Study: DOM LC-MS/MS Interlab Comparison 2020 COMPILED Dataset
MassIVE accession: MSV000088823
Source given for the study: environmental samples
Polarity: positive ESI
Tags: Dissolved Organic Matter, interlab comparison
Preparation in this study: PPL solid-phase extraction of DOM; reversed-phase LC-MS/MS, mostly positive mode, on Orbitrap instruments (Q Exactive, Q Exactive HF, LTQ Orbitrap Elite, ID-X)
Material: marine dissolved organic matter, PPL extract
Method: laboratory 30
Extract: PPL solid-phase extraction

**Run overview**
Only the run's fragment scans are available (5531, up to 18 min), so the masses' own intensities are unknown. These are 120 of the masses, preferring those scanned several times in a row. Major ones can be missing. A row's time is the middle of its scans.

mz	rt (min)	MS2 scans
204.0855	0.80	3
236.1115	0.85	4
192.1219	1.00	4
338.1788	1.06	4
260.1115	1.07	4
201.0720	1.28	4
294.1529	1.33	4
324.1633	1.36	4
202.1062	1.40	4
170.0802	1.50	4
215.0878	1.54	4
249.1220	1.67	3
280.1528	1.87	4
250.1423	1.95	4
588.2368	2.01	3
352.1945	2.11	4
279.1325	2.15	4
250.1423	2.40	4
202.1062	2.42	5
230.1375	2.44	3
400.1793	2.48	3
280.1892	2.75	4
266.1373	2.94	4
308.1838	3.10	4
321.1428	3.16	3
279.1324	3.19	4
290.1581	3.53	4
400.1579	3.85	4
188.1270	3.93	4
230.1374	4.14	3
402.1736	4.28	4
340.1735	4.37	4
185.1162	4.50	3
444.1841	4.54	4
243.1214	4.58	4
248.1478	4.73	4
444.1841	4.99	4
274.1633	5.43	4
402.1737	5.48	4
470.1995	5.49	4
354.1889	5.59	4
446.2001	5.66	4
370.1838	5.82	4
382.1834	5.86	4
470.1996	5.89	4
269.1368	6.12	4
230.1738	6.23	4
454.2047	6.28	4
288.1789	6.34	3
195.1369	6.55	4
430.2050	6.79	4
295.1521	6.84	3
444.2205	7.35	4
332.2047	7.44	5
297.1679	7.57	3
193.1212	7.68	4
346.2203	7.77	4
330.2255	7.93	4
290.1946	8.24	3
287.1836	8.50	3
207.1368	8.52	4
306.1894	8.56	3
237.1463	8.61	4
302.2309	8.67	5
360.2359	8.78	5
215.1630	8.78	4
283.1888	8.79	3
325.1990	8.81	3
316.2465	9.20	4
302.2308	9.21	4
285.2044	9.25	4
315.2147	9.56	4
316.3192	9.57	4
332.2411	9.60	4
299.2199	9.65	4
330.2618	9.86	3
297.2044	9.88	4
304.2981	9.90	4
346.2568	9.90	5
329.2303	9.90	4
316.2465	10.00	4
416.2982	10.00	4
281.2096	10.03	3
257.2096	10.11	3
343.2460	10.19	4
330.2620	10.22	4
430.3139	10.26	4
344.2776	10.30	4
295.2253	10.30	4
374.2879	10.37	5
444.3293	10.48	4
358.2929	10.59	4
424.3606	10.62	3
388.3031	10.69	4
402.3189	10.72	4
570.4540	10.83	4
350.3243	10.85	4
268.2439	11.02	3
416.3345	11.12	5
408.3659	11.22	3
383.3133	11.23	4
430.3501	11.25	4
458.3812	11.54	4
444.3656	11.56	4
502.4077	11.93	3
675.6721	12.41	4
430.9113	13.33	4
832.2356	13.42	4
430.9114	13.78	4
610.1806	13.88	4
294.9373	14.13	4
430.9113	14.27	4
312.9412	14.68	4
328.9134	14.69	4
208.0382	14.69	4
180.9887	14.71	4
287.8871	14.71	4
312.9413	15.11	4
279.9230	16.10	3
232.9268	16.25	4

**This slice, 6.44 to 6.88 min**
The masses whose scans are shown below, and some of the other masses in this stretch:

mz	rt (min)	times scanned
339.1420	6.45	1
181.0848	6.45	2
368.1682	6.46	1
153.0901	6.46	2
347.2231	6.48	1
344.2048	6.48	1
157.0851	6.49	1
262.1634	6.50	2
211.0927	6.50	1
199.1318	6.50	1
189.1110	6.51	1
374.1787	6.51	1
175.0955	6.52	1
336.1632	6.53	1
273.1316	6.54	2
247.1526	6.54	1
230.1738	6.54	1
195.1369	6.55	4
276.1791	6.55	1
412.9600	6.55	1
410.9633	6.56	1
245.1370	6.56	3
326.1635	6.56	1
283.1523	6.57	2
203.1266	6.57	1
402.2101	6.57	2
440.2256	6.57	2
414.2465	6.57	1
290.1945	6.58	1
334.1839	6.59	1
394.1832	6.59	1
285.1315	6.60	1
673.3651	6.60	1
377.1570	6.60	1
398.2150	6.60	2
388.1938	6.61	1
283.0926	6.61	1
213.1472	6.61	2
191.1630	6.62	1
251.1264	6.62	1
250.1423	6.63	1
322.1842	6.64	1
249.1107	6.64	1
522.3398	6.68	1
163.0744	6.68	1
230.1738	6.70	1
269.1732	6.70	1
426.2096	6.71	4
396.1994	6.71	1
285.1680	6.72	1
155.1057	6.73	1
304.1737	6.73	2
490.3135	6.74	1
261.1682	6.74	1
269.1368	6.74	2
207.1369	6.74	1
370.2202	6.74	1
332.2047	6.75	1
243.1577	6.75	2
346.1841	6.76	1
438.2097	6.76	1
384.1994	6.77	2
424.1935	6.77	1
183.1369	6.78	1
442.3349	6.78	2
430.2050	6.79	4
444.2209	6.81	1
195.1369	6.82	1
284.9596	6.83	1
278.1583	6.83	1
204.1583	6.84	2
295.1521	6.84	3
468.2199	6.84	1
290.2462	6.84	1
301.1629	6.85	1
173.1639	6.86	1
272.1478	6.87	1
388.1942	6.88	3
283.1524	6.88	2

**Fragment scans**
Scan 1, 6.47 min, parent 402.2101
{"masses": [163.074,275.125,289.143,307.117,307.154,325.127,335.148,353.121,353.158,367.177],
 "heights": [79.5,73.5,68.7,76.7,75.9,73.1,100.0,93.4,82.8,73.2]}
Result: Likely formula C19H28O8 ([M+NH4]+, ion C19H32NO8+).

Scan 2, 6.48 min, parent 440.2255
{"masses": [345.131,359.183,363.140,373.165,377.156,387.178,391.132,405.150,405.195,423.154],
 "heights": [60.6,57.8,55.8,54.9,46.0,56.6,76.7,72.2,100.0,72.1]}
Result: Likely formula C22H30O8 ([M+NH4]+, ion C22H34NO8+).

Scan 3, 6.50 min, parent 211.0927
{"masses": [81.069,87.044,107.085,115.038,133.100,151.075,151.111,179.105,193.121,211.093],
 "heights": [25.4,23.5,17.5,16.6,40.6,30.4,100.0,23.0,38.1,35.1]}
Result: Likely formula C9H16O4 ([M+Na]+, ion C9H16NaO4+).

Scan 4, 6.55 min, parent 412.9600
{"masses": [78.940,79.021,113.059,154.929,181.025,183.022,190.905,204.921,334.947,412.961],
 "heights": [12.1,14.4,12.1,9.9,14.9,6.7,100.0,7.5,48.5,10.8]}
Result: Likely inorganic or metal-containing ion. This scan alone may not settle the call. (p = 0.78)

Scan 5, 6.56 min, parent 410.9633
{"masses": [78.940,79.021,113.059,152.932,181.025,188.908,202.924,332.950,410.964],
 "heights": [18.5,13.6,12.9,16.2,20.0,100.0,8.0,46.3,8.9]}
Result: Likely inorganic or metal-containing ion. This scan alone may not settle the call. (p = 0.78)

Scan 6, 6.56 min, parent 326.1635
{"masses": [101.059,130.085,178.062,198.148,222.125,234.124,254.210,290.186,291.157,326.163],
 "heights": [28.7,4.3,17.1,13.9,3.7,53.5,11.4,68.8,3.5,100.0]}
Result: Precursor loses HCl to 290.186. Small ions: 130.085 C6H12NO2+, 101.059 C5H9O2+.

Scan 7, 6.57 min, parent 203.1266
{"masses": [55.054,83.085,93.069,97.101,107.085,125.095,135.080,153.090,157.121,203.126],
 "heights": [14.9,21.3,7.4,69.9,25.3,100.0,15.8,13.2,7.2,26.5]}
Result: [M+H]+ of C10H18O4; a weak lead is COC(=O)CCCCCCCC(=O)O or something close to it. (p = 0.52).
Ranked candidates for C10H18O4 [M+H]+:
COC(=O)CCCCCCCC(=O)O, p=0.39
Sebacic acid, O=C(O)CCCCCCCCC(=O)O, p=0.09
something else, p=0.52
Fragment ions:
m/z 203.126 precursor
m/z 157.121 C9H17O2+
m/z 153.090 C9H13O2+
m/z 135.080 C9H11O+
m/z 125.095 C8H13O+
m/z 107.085 C8H11+
m/z 97.101 C7H13+
m/z 93.069 C7H9+
m/z 83.085 C6H11+
m/z 55.054 C4H7+

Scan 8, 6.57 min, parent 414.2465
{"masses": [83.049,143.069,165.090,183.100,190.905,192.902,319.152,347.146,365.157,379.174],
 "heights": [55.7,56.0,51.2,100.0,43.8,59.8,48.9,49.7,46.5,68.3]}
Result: Best ion formula, uncertain: C21H36NO7+. (p = 0.84).
Fragment ions:
m/z 319.152 C18H23O5+
m/z 183.100 C10H15O3+
m/z 165.090 C10H13O2+
m/z 143.069 C7H11O3+
m/z 83.049 C5H7O+

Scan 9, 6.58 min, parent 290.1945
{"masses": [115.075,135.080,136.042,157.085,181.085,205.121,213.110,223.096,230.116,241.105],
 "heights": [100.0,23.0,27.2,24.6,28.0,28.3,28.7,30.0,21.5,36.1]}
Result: Likely formula C14H24O5 ([M+NH4]+, ion C14H28NO5+). (p = 0.86).
Fragment ions:
m/z 213.110 C11H17O4+
m/z 205.121 C13H17O2+
m/z 157.085 C8H13O3+
m/z 135.080 C9H11O+
m/z 115.075 C6H11O2+

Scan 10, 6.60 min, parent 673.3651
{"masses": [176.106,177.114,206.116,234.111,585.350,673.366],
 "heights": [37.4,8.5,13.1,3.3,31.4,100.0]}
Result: Ranked ion formulas (unconfirmed): C36H53N2O10+, score 0.18.

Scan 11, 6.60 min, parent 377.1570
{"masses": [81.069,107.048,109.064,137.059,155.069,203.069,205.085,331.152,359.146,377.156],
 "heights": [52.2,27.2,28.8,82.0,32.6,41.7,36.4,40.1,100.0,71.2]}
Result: The ion is C20H25O7+. (p = 1.00).
Fragment ions:
m/z 377.156 precursor
m/z 359.146 C20H23O6+
m/z 331.152 C19H23O5+
m/z 205.085 C12H13O3+
m/z 203.069 C12H11O3+
m/z 155.069 C8H11O3+
m/z 137.059 C8H9O2+
m/z 109.064 C7H9O+
m/z 107.048 C7H7O+
m/z 81.069 C6H9+

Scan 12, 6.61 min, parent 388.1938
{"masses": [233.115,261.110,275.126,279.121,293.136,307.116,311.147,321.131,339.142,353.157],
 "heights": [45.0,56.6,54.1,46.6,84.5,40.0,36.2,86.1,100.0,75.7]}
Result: Likely formula C18H26O8 ([M+NH4]+, ion C18H30NO8+). (p = 0.96).
Fragment ions:
m/z 353.157 C18H25O7+
m/z 339.142 C17H23O7+
m/z 321.131 C17H21O6+
m/z 311.147 C16H23O6+
m/z 307.116 C16H19O6+
m/z 293.136 C16H21O5+
m/z 279.121 C15H19O5+
m/z 275.126 C16H19O4+
m/z 261.110 C15H17O4+

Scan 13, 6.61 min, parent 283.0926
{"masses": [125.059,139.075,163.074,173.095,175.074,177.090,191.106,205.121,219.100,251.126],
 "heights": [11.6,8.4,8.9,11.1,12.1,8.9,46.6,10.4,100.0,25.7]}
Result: The ion is C12H20KO5+. This ion alone may not settle the call.

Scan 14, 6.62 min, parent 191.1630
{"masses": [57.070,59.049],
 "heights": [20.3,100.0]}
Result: Likely formula C10H22O3 ([M+H]+, ion C10H23O3+). (p = 0.98).
Ranked candidates for C10H22O3 [M+H]+:
1-(1-butoxypropan-2-yloxy)propan-2-ol, CCCCOCC(C)OCC(C)O, p=0.24
2-(2-butoxypropoxy)propan-1-ol, CCCCOC(C)COC(C)CO, p=0.05
3-(3-butoxypropoxy)propan-1-ol, CCCCOCCCOCCCO (in silico), p=0.03
something else, p=0.68
Fragment ions:
m/z 59.049 C3H7O+
m/z 57.070 C4H9+

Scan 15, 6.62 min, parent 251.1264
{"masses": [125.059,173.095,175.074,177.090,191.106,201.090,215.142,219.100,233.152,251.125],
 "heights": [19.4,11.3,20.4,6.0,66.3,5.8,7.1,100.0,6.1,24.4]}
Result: The ion is C14H19O4+. (p = 1.00).
Fragment ions:
m/z 251.125 precursor
m/z 219.100 C13H15O3+
m/z 201.090 C13H13O2+
m/z 191.106 C12H15O2+
m/z 177.090 C11H13O2+
m/z 175.074 C11H11O2+
m/z 173.095 C12H13O+
m/z 125.059 C7H9O2+

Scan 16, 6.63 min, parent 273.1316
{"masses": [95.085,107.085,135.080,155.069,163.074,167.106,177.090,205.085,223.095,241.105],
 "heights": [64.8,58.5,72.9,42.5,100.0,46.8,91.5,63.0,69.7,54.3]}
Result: The ion is C13H21O6+. (p = 1.00).
Fragment ions:
m/z 241.105 C12H17O5+
m/z 223.095 C12H15O4+
m/z 205.085 C12H13O3+
m/z 177.090 C11H13O2+
m/z 167.106 C10H15O2+
m/z 163.074 C10H11O2+
m/z 155.069 C8H11O3+
m/z 135.080 C9H11O+
m/z 107.085 C8H11+
m/z 95.085 C7H11+

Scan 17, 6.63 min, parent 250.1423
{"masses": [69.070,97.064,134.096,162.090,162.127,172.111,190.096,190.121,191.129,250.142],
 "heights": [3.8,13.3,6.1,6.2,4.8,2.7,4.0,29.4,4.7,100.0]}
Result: The ion is C14H20NO3+. (p = 1.00).
Fragment ions:
m/z 250.142 precursor
m/z 191.129 C12H17NO+•
m/z 190.121 C12H16NO+
m/z 172.111 C12H14N+
m/z 162.127 C11H16N+
m/z 162.090 C10H12NO+
m/z 134.096 C9H12N+
m/z 97.064 C6H9O+
m/z 69.070 C5H9+

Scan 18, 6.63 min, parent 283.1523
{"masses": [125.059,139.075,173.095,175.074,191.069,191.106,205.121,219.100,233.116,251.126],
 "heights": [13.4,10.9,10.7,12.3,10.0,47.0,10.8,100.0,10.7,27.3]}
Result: Likely formula C15H22O5 ([M+H]+, ion C15H23O5+). (p = 0.87).
Fragment ions:
m/z 251.126 C14H19O4+
m/z 233.116 C14H17O3+
m/z 219.100 C13H15O3+
m/z 205.121 C13H17O2+
m/z 191.106 C12H15O2+
m/z 173.095 C12H13O+
m/z 139.075 C8H11O2+
m/z 125.059 C7H9O2+

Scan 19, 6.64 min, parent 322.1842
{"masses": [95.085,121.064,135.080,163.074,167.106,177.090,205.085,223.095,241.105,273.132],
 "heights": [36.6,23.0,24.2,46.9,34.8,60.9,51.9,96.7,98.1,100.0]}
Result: Likely formula C14H24O7 ([M+NH4]+, ion C14H28NO7+). (p = 0.99).
Fragment ions:
m/z 273.132 C13H21O6+
m/z 241.105 C12H17O5+
m/z 223.095 C12H15O4+
m/z 205.085 C12H13O3+
m/z 177.090 C11H13O2+
m/z 167.106 C10H15O2+
m/z 163.074 C10H11O2+
m/z 135.080 C9H11O+
m/z 121.064 C8H9O+
m/z 95.085 C7H11+

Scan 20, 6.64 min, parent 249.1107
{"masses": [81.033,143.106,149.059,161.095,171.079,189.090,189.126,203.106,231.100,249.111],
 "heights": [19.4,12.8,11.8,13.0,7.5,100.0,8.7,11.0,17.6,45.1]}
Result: The ion is C14H17O4+. (p = 1.00).
Fragment ions:
m/z 249.111 precursor
m/z 231.100 C14H15O3+
m/z 203.106 C13H15O2+
m/z 189.090 C12H13O2+
m/z 171.079 C12H11O+
m/z 161.095 C11H13O+
m/z 149.059 C9H9O2+
m/z 81.033 C5H5O+

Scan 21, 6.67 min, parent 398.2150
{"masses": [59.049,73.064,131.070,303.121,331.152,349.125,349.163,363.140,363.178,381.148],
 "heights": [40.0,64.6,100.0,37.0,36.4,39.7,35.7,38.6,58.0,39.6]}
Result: Likely formula C20H28O7 ([M+NH4]+, ion C20H32NO7+). (p = 0.97).
Fragment ions:
m/z 363.178 C20H27O6+
m/z 349.163 C19H25O6+
m/z 331.152 C19H23O5+
m/z 303.121 C17H19O5+
m/z 131.070 C6H11O3+
m/z 73.064 C4H9O+
m/z 59.049 C3H7O+

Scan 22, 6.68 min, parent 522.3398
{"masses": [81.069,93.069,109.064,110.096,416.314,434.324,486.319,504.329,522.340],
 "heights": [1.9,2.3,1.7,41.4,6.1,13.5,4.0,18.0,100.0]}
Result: The ion is C29H48NO7+. (p = 0.99).
Fragment ions:
m/z 522.340 precursor
m/z 504.329 C29H46NO6+
m/z 486.319 C29H44NO5+
m/z 434.324 C26H44NO4+
m/z 416.314 C26H42NO3+
m/z 110.096 C7H12N+
m/z 109.064 C7H9O+
m/z 93.069 C7H9+
m/z 81.069 C6H9+

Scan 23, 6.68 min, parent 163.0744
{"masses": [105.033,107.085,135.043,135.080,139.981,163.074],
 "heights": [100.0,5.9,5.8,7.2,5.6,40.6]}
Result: The ion is C10H11O2+. (p = 1.00).
Fragment ions:
m/z 163.074 precursor
m/z 135.080 C9H11O+
m/z 135.043 C8H7O2+
m/z 107.085 C8H11+
m/z 105.033 C7H5O+

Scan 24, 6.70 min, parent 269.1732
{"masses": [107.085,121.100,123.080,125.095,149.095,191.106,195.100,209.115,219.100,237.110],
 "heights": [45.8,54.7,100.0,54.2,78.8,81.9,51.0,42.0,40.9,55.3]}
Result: The ion is C15H25O4+. (p = 1.00).
Fragment ions:
m/z 209.115 C12H17O3+
m/z 195.100 C11H15O3+
m/z 191.106 C12H15O2+
m/z 149.095 C10H13O+
m/z 125.095 C8H13O+
m/z 123.080 C8H11O+
m/z 121.100 C9H13+
m/z 107.085 C8H11+

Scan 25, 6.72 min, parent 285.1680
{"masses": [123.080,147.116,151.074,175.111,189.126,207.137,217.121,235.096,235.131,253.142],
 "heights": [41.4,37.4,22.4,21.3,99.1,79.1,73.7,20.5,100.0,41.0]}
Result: Likely formula C15H24O5 ([M+H]+, ion C15H25O5+). (p = 0.98).
Fragment ions:
m/z 253.142 C14H21O4+
m/z 235.131 C14H19O3+
m/z 217.121 C14H17O2+
m/z 207.137 C13H19O2+
m/z 189.126 C13H17O+
m/z 175.111 C12H15O+
m/z 151.074 C9H11O2+
m/z 147.116 C11H15+
m/z 123.080 C8H11O+

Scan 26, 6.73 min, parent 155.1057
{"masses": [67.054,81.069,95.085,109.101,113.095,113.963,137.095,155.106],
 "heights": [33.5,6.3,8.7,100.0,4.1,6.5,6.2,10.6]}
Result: The ion is C9H15O2+. (p = 1.00).
Fragment ions:
m/z 155.106 precursor
m/z 137.095 C9H13O+
m/z 113.095 C7H13O+
m/z 109.101 C8H13+
m/z 95.085 C7H11+
m/z 81.069 C6H9+
m/z 67.054 C5H7+

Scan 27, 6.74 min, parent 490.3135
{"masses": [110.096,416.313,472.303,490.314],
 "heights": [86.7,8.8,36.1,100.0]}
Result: The ion is C28H44NO6+. (p = 1.00).
Fragment ions:
m/z 490.314 precursor
m/z 472.303 C28H42NO5+
m/z 416.313 C26H42NO3+
m/z 110.096 C7H12N+

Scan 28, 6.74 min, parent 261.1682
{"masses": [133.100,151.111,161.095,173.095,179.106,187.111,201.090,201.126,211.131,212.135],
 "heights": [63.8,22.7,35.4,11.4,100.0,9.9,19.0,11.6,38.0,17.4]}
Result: Likely formula C13H24O5 ([M+H]+, ion C13H25O5+). (p = 0.96).
Fragment ions:
m/z 211.131 C12H19O3+
m/z 179.106 C11H15O2+
m/z 173.095 C12H13O+
m/z 161.095 C11H13O+
m/z 151.111 C10H15O+
m/z 133.100 C10H13+

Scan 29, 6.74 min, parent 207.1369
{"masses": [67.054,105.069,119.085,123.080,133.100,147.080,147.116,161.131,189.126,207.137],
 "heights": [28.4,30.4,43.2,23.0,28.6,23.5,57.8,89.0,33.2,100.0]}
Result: The ion is C13H19O2+. (p = 1.00).
Fragment ions:
m/z 207.137 precursor
m/z 189.126 C13H17O+
m/z 161.131 C12H17+
m/z 147.116 C11H15+
m/z 147.080 C10H11O+
m/z 133.100 C10H13+
m/z 123.080 C8H11O+
m/z 119.085 C9H11+
m/z 105.069 C8H9+
m/z 67.054 C5H7+

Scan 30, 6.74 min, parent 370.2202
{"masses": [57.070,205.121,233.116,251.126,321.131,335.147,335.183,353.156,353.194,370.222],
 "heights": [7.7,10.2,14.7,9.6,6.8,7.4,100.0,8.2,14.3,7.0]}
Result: Likely formula C19H28O6 ([M+NH4]+, ion C19H32NO6+). (p = 0.97).
Fragment ions:
m/z 370.222 precursor
m/z 353.194 C19H29O6+
m/z 335.183 C19H27O5+
m/z 251.126 C14H19O4+
m/z 205.121 C13H17O2+
m/z 57.070 C4H9+

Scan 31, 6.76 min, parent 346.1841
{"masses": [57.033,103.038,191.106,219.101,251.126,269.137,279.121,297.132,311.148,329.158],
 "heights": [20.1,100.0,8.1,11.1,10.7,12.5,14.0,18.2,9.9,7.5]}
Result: Best ion formula, uncertain: C16H28NO7+. (p = 0.85).
Fragment ions:
m/z 329.158 C16H25O7+
m/z 311.148 C16H23O6+
m/z 297.132 C15H21O6+
m/z 279.121 C15H19O5+
m/z 269.137 C14H21O5+
m/z 251.126 C14H19O4+
m/z 219.101 C13H15O3+
m/z 103.038 C4H7O3+
m/z 57.033 C3H5O+

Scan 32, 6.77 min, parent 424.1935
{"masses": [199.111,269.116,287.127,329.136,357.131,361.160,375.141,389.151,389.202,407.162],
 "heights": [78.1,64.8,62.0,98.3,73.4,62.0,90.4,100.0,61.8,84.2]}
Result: Likely formula C21H26O8 ([M+NH4]+, ion C21H30NO8+). (p = 0.95).
Fragment ions:
m/z 375.141 C20H23O7+
m/z 357.131 C20H21O6+
m/z 329.136 C19H21O5+
m/z 287.127 C17H19O4+
m/z 199.111 C14H15O+

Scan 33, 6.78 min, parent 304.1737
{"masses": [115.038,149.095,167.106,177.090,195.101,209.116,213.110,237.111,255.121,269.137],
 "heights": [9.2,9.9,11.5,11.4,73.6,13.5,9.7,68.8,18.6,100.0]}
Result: The ion is C14H26NO6+. (p = 1.00).
Fragment ions:
m/z 269.137 C14H21O5+
m/z 255.121 C13H19O5+
m/z 237.111 C13H17O4+
m/z 213.110 C11H17O4+
m/z 209.116 C12H17O3+
m/z 195.101 C11H15O3+
m/z 177.090 C11H13O2+
m/z 167.106 C10H15O2+
m/z 149.095 C10H13O+
m/z 115.038 C5H7O3+

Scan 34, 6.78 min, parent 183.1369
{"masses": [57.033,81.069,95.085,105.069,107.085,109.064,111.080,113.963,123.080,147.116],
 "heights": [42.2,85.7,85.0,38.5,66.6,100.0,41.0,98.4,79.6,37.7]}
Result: The ion is C11H19O2+. (p = 1.00).
Fragment ions:
m/z 147.116 C11H15+
m/z 123.080 C8H11O+
m/z 111.080 C7H11O+
m/z 109.064 C7H9O+
m/z 107.085 C8H11+
m/z 105.069 C8H9+
m/z 95.085 C7H11+
m/z 81.069 C6H9+
m/z 57.033 C3H5O+

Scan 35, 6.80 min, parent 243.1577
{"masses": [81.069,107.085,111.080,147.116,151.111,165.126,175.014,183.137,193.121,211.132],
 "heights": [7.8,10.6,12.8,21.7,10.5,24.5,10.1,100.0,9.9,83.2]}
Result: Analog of Methyl jasmonate (CCC=CCC1C(=O)CCC1CC(=O)OC); mass difference +18.0106, +H2O. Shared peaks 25, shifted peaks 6. Ion formula C13H23O4+. The scaffold is a hypothesis.
Fragment ions:
m/z 211.132 C12H19O3+
m/z 193.121 C12H17O2+
m/z 183.137 C11H19O2+
m/z 165.126 C11H17O+
m/z 151.111 C10H15O+
m/z 147.116 C11H15+
m/z 111.080 C7H11O+
m/z 107.085 C8H11+
m/z 81.069 C6H9+

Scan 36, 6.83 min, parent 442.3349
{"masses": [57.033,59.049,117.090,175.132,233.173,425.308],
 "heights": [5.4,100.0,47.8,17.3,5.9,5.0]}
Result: Likely PPG (7), CC(O)COC(C)COC(C)COC(C)COC(C)COC(C)COC(C)CO (C21H44O8, [M+NH4]+). (p = 0.84). Class: Organooxygen compounds.
Ranked candidates for C21H44O8 [M+NH4]+:
PPG (7), CC(O)COC(C)COC(C)COC(C)COC(C)COC(C)COC(C)CO, p=0.84
CC(O)COCC(C)OCC(C)OCC(C)OCC(C)OCC(C)OCC(C)O, p=0.03
something else, p=0.13
Fragment ions:
m/z 425.308 C21H45O8+
m/z 233.173 C12H25O4+
m/z 175.132 C9H19O3+
m/z 117.090 C6H13O2+
m/z 59.049 C3H7O+
m/z 57.033 C3H5O+

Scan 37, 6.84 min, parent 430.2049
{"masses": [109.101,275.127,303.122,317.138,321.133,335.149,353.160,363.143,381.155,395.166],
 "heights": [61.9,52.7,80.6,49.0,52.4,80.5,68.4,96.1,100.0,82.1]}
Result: The ion is C20H32NO9+.

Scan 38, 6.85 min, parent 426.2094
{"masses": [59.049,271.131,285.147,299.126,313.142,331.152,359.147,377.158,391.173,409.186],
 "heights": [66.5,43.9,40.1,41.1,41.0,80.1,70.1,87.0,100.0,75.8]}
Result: Likely formula C21H28O8 ([M+NH4]+, ion C21H32NO8+). (p = 0.95).
Fragment ions:
m/z 391.173 C21H27O7+
m/z 377.158 C20H25O7+
m/z 359.147 C20H23O6+
m/z 331.152 C19H23O5+
m/z 313.142 C19H21O4+
m/z 299.126 C18H19O4+
m/z 285.147 C18H21O3+
m/z 59.049 C3H7O+

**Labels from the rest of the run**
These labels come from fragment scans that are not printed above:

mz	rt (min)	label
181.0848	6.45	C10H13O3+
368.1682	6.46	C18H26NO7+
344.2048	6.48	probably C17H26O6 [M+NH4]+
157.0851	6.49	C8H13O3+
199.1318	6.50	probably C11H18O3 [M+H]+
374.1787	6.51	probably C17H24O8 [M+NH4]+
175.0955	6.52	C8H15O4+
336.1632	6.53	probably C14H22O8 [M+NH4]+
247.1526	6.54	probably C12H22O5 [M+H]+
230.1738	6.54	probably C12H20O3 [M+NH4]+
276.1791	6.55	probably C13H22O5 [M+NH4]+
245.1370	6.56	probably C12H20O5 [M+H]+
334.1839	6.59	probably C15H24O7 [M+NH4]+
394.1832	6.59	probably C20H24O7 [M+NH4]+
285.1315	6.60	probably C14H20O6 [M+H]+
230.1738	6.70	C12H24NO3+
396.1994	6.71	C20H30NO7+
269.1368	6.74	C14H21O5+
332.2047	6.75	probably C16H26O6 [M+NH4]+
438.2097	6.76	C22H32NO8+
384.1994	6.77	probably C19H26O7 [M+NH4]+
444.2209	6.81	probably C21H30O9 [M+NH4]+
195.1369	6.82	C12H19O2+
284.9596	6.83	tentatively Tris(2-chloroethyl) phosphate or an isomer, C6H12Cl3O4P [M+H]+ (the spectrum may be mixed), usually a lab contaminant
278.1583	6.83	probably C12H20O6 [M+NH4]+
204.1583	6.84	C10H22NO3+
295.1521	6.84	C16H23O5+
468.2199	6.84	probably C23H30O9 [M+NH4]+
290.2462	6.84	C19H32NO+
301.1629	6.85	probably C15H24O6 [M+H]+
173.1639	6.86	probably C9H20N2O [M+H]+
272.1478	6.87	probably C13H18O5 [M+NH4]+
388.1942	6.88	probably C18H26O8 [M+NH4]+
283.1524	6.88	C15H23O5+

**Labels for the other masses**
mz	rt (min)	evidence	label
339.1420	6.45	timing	probably [M+H-H2O]+ of the molecule that gives 374.1787 (C17H24O8)
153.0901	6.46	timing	probably [M+H-2H2O]+ of the molecule that gives 211.0927 (C9H16O4)
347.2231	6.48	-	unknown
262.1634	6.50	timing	probably [M+NH4]+ of the molecule that gives 245.1370 (C12H20O5)
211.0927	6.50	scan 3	probably C9H16O4 [M+Na]+
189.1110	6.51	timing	probably [M+H]+ of the molecule that gives 211.0927 (C9H16O4)
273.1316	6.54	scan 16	C13H21O6+
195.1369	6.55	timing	probably [M+H-H2O]+ of the molecule that gives 230.1738 (C12H20O3)
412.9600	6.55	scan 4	probably an inorganic or metal-containing ion
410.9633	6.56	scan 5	probably an inorganic or metal-containing ion
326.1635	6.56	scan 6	unknown
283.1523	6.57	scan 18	probably C15H22O5 [M+H]+
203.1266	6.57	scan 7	tentatively COC(=O)CCCCCCCC(=O)O or an isomer, C10H18O4 [M+H]+
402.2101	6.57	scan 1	probably C19H28O8 [M+NH4]+
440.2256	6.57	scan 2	probably C22H30O8 [M+NH4]+
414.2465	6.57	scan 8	tentatively C21H36NO7+
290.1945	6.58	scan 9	probably C14H24O5 [M+NH4]+
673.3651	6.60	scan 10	unknown
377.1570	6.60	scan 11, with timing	probably [M+H]+ of the molecule that gives 394.1832 (C20H24O7)
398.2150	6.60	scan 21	probably C20H28O7 [M+NH4]+
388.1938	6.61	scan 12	probably C18H26O8 [M+NH4]+
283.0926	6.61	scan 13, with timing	probably [M+K]+ of the molecule that gives 245.1370 (C12H20O5)
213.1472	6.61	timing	probably [M+H]+ of the molecule that gives 230.1738 (C12H20O3)
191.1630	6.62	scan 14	probably C10H22O3 [M+H]+
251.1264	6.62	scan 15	C14H19O4+
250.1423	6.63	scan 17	C14H20NO3+
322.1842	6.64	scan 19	probably C14H24O7 [M+NH4]+
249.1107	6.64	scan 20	C14H17O4+
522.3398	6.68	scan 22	C29H48NO7+
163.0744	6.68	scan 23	C10H11O2+
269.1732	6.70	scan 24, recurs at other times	C15H25O4+ (perhaps background, or a peak's tail)
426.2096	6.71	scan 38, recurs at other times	probably C21H28O8 [M+NH4]+ (perhaps background, or a peak's tail)
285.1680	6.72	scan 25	probably C15H24O5 [M+H]+
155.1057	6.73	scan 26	C9H15O2+
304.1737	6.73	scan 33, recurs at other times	C14H26NO6+ (perhaps background, or a peak's tail)
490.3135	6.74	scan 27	C28H44NO6+
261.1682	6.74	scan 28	probably C13H24O5 [M+H]+
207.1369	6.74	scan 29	C13H19O2+
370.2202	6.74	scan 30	probably C19H28O6 [M+NH4]+
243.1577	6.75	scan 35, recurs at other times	C13H23O4+ (perhaps background, or a peak's tail)
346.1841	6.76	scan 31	tentatively C16H28NO7+
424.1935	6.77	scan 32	probably C21H26O8 [M+NH4]+
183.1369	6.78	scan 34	C11H19O2+
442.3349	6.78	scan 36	likely PPG (7), C21H44O8 [M+NH4]+, usually a lab contaminant
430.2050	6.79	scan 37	probably C20H32NO9+

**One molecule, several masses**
- At 6.50 min, 3 masses probably come from one molecule, C9H16O4: 211.0927 [M+Na]+, 189.1110 [M+H]+ and 153.0901 [M+H-2H2O]+.
- At 6.51 min, 2 masses probably come from one molecule, C17H24O8: 374.1787 [M+NH4]+ and 339.1420 [M+H-H2O]+.
- At 6.54 min, 3 masses probably come from one molecule, C12H20O3: 230.1738 [M+NH4]+, 213.1472 [M+H]+ and 195.1369 [M+H-H2O]+.
- At 6.56 min, 3 masses probably come from one molecule, C12H20O5: 245.1370 [M+H]+, 262.1634 [M+NH4]+ and 283.0926 [M+K]+.
- At 6.59 min, 2 masses probably come from one molecule, C20H24O7: 394.1832 [M+NH4]+ and 377.1570 [M+H]+.